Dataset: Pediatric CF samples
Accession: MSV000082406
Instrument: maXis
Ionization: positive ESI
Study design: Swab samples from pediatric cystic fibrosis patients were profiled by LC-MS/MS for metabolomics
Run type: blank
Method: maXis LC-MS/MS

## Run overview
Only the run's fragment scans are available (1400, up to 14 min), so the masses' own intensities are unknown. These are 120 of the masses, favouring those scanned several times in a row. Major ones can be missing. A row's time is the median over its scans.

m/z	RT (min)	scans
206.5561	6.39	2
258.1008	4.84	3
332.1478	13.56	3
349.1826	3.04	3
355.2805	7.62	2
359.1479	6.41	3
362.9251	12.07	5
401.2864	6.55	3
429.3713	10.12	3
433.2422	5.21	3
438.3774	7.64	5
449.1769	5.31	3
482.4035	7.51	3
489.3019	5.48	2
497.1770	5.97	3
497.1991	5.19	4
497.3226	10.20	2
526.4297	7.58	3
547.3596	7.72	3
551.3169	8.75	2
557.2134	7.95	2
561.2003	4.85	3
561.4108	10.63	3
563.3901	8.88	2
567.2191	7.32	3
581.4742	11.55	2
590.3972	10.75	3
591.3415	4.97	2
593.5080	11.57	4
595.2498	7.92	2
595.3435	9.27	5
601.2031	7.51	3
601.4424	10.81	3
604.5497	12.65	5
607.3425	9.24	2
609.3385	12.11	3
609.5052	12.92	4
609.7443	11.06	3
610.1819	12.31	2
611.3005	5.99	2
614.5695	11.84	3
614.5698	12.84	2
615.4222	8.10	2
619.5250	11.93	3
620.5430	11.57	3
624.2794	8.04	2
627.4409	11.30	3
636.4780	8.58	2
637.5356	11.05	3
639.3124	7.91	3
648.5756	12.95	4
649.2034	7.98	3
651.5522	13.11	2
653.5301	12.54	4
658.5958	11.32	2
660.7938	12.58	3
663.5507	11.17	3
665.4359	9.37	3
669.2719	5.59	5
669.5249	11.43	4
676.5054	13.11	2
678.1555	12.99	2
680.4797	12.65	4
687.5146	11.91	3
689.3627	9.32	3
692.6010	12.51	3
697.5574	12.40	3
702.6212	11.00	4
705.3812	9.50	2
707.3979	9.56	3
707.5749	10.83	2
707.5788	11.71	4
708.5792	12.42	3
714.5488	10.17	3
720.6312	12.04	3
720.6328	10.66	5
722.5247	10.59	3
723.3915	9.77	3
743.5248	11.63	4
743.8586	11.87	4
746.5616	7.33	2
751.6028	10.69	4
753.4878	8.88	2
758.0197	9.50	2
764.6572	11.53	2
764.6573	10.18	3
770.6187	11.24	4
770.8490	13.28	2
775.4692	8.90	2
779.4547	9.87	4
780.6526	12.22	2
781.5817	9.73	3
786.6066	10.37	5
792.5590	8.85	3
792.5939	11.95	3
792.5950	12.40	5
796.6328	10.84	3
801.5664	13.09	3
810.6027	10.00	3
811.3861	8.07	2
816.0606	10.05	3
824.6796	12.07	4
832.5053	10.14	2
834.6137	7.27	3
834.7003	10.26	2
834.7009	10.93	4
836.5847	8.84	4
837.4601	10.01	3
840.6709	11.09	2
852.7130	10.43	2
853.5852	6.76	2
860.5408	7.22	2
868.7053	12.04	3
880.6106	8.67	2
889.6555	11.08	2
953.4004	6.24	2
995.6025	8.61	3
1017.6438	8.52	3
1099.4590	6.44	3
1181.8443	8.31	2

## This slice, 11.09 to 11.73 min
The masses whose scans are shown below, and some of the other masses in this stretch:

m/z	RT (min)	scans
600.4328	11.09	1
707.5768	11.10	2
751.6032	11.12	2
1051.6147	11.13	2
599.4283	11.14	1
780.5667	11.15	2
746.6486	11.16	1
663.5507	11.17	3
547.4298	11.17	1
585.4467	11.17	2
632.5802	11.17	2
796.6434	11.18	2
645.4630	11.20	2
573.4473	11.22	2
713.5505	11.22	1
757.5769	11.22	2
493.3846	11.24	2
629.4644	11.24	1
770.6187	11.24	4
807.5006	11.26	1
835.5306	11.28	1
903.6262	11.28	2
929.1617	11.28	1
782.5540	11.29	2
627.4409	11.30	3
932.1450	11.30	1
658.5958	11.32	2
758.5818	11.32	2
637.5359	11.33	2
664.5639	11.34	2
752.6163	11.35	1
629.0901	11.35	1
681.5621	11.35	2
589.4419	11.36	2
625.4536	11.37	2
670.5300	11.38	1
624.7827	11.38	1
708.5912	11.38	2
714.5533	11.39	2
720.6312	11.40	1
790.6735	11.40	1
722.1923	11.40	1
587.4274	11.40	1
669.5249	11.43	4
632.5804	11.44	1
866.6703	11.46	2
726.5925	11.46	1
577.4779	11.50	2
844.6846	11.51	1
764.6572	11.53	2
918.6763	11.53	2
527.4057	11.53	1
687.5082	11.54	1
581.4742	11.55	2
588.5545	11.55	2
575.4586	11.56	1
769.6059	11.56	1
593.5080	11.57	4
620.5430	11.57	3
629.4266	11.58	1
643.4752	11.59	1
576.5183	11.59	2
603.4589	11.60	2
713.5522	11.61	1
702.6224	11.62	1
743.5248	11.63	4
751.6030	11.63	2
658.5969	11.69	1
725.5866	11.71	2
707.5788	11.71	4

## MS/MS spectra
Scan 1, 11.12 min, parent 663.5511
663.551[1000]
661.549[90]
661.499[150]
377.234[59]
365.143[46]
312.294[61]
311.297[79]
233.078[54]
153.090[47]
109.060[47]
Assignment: Best ion formula, uncertain: C41H75O6+. This scan alone may not settle the call.

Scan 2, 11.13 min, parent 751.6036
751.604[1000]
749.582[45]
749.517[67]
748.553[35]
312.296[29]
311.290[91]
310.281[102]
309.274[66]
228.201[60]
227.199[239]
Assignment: Formula: undetermined. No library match.

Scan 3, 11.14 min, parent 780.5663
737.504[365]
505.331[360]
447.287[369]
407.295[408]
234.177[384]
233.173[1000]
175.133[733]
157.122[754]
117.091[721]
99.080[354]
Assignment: By mass alone: 157.122 C9H17O2+, 117.091 C6H13O2+. Formula: undetermined. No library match.

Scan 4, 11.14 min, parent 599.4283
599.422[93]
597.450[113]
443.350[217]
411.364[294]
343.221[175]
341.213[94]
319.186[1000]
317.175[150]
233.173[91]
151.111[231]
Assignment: Formula: undetermined. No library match.

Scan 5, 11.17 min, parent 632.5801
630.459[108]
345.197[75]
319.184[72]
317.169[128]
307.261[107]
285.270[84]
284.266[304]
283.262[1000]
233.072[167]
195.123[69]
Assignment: Likely formula C37H74O6 ([M+NH4]+, ion C37H78NO6+). This scan alone may not settle the call. Estimated probability 0.91.
Chance of each structure for C37H74O6 [M+NH4]+:
  CCCCCCCCCCCCCCCC(=O)OCCOCCOCCOCCOCCCCCCCCCCCCC, p=45%
  other, p=55%
Peak assignments:
  283.262 = C18H35O2+
  307.261 = C20H35O2+

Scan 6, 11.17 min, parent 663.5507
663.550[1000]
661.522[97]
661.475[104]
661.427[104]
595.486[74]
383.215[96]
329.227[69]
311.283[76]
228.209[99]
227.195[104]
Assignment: Best ion formula, uncertain: C41H75O6+. This scan alone may not settle the call.

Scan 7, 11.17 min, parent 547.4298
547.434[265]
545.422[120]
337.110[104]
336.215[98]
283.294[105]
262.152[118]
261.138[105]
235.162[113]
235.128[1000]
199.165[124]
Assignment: Formula: undetermined. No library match.

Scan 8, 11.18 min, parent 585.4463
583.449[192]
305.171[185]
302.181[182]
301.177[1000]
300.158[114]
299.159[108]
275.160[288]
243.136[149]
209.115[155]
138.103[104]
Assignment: Formula: undetermined. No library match.

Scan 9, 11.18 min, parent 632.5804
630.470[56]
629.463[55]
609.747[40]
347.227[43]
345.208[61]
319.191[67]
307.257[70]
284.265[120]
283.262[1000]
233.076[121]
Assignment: Best ion formula, uncertain: C37H78NO6+. Estimated probability 0.59.
Peak assignments:
  283.262 = C18H35O2+

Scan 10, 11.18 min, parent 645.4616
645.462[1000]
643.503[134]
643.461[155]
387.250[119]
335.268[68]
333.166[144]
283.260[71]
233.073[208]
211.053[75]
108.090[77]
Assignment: Formula: undetermined. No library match.

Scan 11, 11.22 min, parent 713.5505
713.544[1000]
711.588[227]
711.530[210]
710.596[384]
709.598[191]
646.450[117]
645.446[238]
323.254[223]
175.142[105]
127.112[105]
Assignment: By mass alone: 127.112 C8H15O+. Formula: undetermined. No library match.

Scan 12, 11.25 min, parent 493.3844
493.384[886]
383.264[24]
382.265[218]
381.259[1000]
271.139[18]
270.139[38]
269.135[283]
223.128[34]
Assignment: Likely formula C28H54O5 ([M+Na]+, ion C28H54NaO5+). Estimated probability 0.84.
Chance of each structure for C28H54O5 [M+Na]+:
  2-ethylhexyl 6-[6-(2-ethylhexoxy)-6-oxohexoxy]hexanoate, CCCCC(CC)COC(=O)CCCCCOCCCCCC(=O)OCC(CC)CCCC, p=21%
  CCCCC(CC)COC(=O)CC(OCC(CC)CCCC)C(=O)OCC(CC)CCCC (in silico), p=3%
  other, p=76%
Peak assignments:
  269.135 = C12H22NaO5+
  381.259 = C20H38NaO5+
  493.384 = C28H54NaO5+ (precursor)

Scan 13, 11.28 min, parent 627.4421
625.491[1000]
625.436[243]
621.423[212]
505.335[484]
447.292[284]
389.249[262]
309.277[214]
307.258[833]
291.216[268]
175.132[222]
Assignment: Formula: undetermined. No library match.

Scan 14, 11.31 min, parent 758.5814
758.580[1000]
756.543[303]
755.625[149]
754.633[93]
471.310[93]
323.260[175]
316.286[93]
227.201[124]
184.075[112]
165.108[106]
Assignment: Formula: undetermined. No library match.

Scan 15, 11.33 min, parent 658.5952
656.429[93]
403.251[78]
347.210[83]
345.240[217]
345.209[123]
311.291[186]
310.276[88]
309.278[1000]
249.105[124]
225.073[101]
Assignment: Tentative formulas, best first: C39H80NO6+, score 0.61. If right, neutral C39H76O6, [M+NH4]+. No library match.

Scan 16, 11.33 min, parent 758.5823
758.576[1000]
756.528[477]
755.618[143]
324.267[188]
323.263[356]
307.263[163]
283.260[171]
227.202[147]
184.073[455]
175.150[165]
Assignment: Formula: undetermined. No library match.

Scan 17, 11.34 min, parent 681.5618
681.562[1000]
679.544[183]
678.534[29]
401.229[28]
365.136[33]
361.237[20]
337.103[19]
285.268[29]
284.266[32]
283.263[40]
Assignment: Reads as inorganic or metal-containing ion. This scan alone may not settle the call. Estimated probability 0.78.

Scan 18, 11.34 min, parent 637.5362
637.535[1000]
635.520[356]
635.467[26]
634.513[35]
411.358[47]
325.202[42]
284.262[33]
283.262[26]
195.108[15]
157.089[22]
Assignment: Best ion formula, uncertain: C39H73O6+. This scan alone may not settle the call.

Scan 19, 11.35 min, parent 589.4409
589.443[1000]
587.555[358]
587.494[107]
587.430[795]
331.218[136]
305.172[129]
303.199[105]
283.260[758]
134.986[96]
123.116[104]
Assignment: By mass alone: 123.116 C9H15+. Formula: undetermined. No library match.

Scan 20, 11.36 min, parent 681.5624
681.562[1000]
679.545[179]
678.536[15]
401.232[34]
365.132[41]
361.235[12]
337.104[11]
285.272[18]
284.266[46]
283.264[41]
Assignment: Reads as inorganic or metal-containing ion. Estimated probability 0.80.

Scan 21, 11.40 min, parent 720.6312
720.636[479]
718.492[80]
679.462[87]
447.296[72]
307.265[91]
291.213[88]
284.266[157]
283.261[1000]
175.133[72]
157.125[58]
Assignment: [M+NH4]+ of C41H82O8; a weak lead is CCCCCCCCCCCCCCCC(=O)OCCOCCOCCOCCOCCOCCOCCCCCCCCCCCCC or something close to it. This scan alone may not settle the call. Estimated probability 0.58.
Peak assignments:
  175.133 = C9H19O3+
  283.261 = C18H35O2+
  720.636 = C41H86NO8+ (precursor)

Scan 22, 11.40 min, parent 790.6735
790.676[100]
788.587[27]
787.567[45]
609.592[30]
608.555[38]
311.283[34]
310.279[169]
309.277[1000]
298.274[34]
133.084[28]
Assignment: Likely formula C45H88O9 ([M+NH4]+, ion C45H92NO9+). Estimated probability 0.76.
Chance of each structure for C45H88O9 [M+NH4]+:
  CCCCCCCCC=CCCCCCCCC(=O)OCCOCCOCCOCCOCCOCCOCCOCCCCCCCCCCCCC (in silico), p=20%
  other, p=80%
Peak assignments:
  309.277 = C20H37O2+
  790.676 = C45H92NO9+ (precursor)

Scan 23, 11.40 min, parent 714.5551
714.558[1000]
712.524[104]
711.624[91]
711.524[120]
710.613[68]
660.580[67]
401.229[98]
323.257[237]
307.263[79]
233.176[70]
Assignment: Formula: undetermined. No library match.

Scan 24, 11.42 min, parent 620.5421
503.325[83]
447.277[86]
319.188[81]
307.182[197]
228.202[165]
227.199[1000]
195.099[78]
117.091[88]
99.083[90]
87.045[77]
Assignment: [M+NH4]+ of C35H70O7; a weak lead is CCCCCCCCCCCCCOCCOCCOCCOCCOCCOC(=O)CCCCCCCCCCC or something close to it. This scan alone may not settle the call. Estimated probability 0.54.
Peak assignments:
  87.045 = C4H7O2+
  117.091 = C6H13O2+
  227.199 = C14H27O2+

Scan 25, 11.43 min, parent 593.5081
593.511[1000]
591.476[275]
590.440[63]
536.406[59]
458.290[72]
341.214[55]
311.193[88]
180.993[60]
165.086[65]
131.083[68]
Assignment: Best ion formula, uncertain: C35H70NaO5+. Another ion of the same compound would help confirm this.

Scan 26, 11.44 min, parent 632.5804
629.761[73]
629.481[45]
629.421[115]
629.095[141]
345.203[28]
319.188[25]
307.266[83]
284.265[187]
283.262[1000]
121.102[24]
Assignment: Best ion formula, uncertain: C37H78NO6+. Estimated probability 0.62.
Chance of each structure for C37H74O6 [M+NH4]+:
  CCCCCCCCCCCCCCCC(=O)OCCOCCOCCOCCOCCCCCCCCCCCCC, p=49%
  other, p=51%
Peak assignments:
  283.262 = C18H35O2+

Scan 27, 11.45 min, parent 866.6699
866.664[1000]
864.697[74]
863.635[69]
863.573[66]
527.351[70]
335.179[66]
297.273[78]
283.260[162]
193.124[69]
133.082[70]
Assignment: Best ion formula, uncertain: C48H93NNaO10+. Another ion of the same compound would help confirm this.

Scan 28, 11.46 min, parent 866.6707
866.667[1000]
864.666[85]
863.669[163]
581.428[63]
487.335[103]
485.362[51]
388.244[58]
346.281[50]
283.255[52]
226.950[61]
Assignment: Best ion formula, uncertain: C48H93NNaO10+. Another ion of the same compound would help confirm this.

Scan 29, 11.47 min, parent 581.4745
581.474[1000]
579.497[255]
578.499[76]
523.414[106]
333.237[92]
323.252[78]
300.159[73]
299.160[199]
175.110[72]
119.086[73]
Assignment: By mass alone: 119.086 C9H11+. Formula: undetermined. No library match.

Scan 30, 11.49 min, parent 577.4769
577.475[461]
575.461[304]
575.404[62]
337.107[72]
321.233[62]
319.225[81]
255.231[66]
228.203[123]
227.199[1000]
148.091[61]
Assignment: Tentative formulas, best first: C31H65N2O7+, score 0.12. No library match.

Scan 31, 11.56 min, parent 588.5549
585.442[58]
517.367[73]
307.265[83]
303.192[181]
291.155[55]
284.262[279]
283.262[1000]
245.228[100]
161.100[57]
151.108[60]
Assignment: Likely formula C35H70O5 ([M+NH4]+, ion C35H74NO5+). This scan alone may not settle the call. Estimated probability 0.83.
Chance of each structure for C35H70O5 [M+NH4]+:
  2-[2-(2-tridecoxyethoxy)ethoxy]ethyl hexadecanoate, CCCCCCCCCCCCCCCC(=O)OCCOCCOCCOCCCCCCCCCCCCC, p=42%
  other, p=58%
Peak assignments:
  283.262 = C18H35O2+

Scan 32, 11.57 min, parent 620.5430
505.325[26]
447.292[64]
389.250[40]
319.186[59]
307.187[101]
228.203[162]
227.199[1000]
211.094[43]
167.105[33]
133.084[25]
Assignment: [M+NH4]+ of C35H70O7; a weak lead is CCCCCCCCCCCCCOCCOCCOCCOCCOCCOC(=O)CCCCCCCCCCC or something close to it. Estimated probability 0.57.
Peak assignments:
  227.199 = C14H27O2+

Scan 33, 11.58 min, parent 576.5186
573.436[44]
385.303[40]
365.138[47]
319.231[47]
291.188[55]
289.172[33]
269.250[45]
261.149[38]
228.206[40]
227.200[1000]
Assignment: [M+NH4]+ of C33H66O6; a weak lead is 2-[2-[2-(2-tridecoxyethoxy)ethoxy]ethoxy]ethyl dodecanoate, CCCCCCCCCCCCCOCCOCCOCCOCCOC(=O)CCCCCCCCCCC or something close to it. This scan alone may not settle the call. Estimated probability 0.50.
Peak assignments:
  227.200 = C14H27O2+

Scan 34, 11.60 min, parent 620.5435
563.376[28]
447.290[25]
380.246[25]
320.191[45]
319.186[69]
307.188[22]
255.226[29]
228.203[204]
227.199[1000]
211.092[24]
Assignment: [M+NH4]+ of C35H70O7; a weak lead is CCCCCCCCCCCCCOCCOCCOCCOCCOCCOC(=O)CCCCCCCCCCC or something close to it. Estimated probability 0.58.
Peak assignments:
  227.199 = C14H27O2+

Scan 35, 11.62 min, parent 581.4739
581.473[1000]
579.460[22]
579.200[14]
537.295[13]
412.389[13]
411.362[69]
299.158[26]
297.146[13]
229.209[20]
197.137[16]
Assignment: Elutes with scan 33, and together they fit one molecule, C33H66O6, as [M+NH4]+ there and [M+Na]+ here. The ion is then C33H66NaO6+.

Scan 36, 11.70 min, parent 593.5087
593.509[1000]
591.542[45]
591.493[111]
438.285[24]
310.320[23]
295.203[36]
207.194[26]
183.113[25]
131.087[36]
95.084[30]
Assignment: Comes out with scan 31, and the two masses fit one molecule, C35H70O5, as [M+NH4]+ there and [M+Na]+ here. So this ion is probably C35H70NaO5+.

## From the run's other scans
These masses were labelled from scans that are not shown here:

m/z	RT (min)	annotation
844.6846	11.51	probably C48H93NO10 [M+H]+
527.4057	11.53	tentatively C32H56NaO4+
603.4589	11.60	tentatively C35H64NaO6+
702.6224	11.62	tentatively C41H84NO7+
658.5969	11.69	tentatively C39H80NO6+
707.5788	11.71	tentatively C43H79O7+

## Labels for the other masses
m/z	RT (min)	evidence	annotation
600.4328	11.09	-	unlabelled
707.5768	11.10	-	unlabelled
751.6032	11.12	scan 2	unlabelled
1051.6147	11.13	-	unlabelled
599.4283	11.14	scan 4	unlabelled
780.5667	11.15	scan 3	unlabelled
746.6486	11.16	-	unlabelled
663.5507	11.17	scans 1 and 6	tentatively C41H75O6+
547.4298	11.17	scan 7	unlabelled
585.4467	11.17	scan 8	unlabelled
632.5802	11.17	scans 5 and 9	probably C37H74O6 [M+NH4]+, in a PEG-type series, so probably a contaminant
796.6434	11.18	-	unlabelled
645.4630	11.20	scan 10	unlabelled
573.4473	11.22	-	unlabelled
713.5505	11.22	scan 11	unlabelled
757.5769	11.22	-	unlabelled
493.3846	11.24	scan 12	probably C28H54O5 [M+Na]+
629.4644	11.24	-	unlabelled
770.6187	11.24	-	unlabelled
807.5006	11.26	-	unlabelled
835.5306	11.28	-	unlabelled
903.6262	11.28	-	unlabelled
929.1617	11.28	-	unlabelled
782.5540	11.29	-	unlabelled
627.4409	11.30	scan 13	unlabelled
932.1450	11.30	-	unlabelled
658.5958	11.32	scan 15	unlabelled
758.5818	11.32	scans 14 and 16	unlabelled
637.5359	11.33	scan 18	tentatively C39H73O6+, in a PEG-type series, so probably a contaminant
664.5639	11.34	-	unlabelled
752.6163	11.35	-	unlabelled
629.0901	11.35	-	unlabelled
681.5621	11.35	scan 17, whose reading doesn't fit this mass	likely an ethoxylated polymer, in a series 44.026 Da apart in neutral mass
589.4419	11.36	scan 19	unlabelled
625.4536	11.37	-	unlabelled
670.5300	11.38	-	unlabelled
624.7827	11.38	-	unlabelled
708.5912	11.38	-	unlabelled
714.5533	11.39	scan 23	unlabelled
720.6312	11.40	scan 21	tentatively CCCCCCCCCCCCCCCC(=O)OCCOCCOCCOCCOCCOCCOCCCCCCCCCCCCC or an isomer, C41H82O8 [M+NH4]+, usually a lab contaminant
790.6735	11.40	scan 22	probably C45H88O9 [M+NH4]+
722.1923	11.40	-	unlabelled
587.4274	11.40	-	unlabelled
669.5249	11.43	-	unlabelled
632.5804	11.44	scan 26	tentatively C37H78NO6+, in a PEG-type series, so probably a contaminant
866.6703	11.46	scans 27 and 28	tentatively C48H93NNaO10+
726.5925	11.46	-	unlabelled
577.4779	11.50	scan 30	unlabelled
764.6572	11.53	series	likely an ethoxylated polymer, in a series 44.026 Da apart in neutral mass
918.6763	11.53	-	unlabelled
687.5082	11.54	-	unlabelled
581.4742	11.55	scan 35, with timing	probably [M+Na]+ of the molecule that gives 576.5183 (C33H66O6), usually a lab contaminant
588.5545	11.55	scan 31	probably C35H70O5 [M+NH4]+, in a PEG-type series, so probably a contaminant
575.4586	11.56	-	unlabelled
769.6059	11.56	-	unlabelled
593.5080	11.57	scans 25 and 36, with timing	probably [M+Na]+ of the molecule that gives 588.5545 (C35H70O5), in a PEG-type series, so probably a contaminant
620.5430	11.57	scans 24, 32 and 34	tentatively CCCCCCCCCCCCCOCCOCCOCCOCCOCCOC(=O)CCCCCCCCCCC or an isomer, C35H70O7 [M+NH4]+, usually a lab contaminant
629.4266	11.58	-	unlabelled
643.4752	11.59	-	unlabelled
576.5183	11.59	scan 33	tentatively 2-[2-[2-(2-tridecoxyethoxy)ethoxy]ethoxy]ethyl dodecanoate or an isomer, C33H66O6 [M+NH4]+, usually a lab contaminant
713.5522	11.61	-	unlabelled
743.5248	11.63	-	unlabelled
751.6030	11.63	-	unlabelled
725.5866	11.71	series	likely an ethoxylated polymer, in a series 44.026 Da apart in neutral mass

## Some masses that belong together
- At 11.55 min, 2 masses probably come from one molecule, C35H70O5, in a PEG-type series, so probably a contaminant: 588.5545 [M+NH4]+ and 593.5080 [M+Na]+.
- At 11.59 min, 2 masses probably come from one molecule, tentatively 2-[2-[2-(2-tridecoxyethoxy)ethoxy]ethoxy]ethyl dodecanoate or an isomer (C33H66O6), usually a lab contaminant: 576.5183 [M+NH4]+ and 581.4742 [M+Na]+.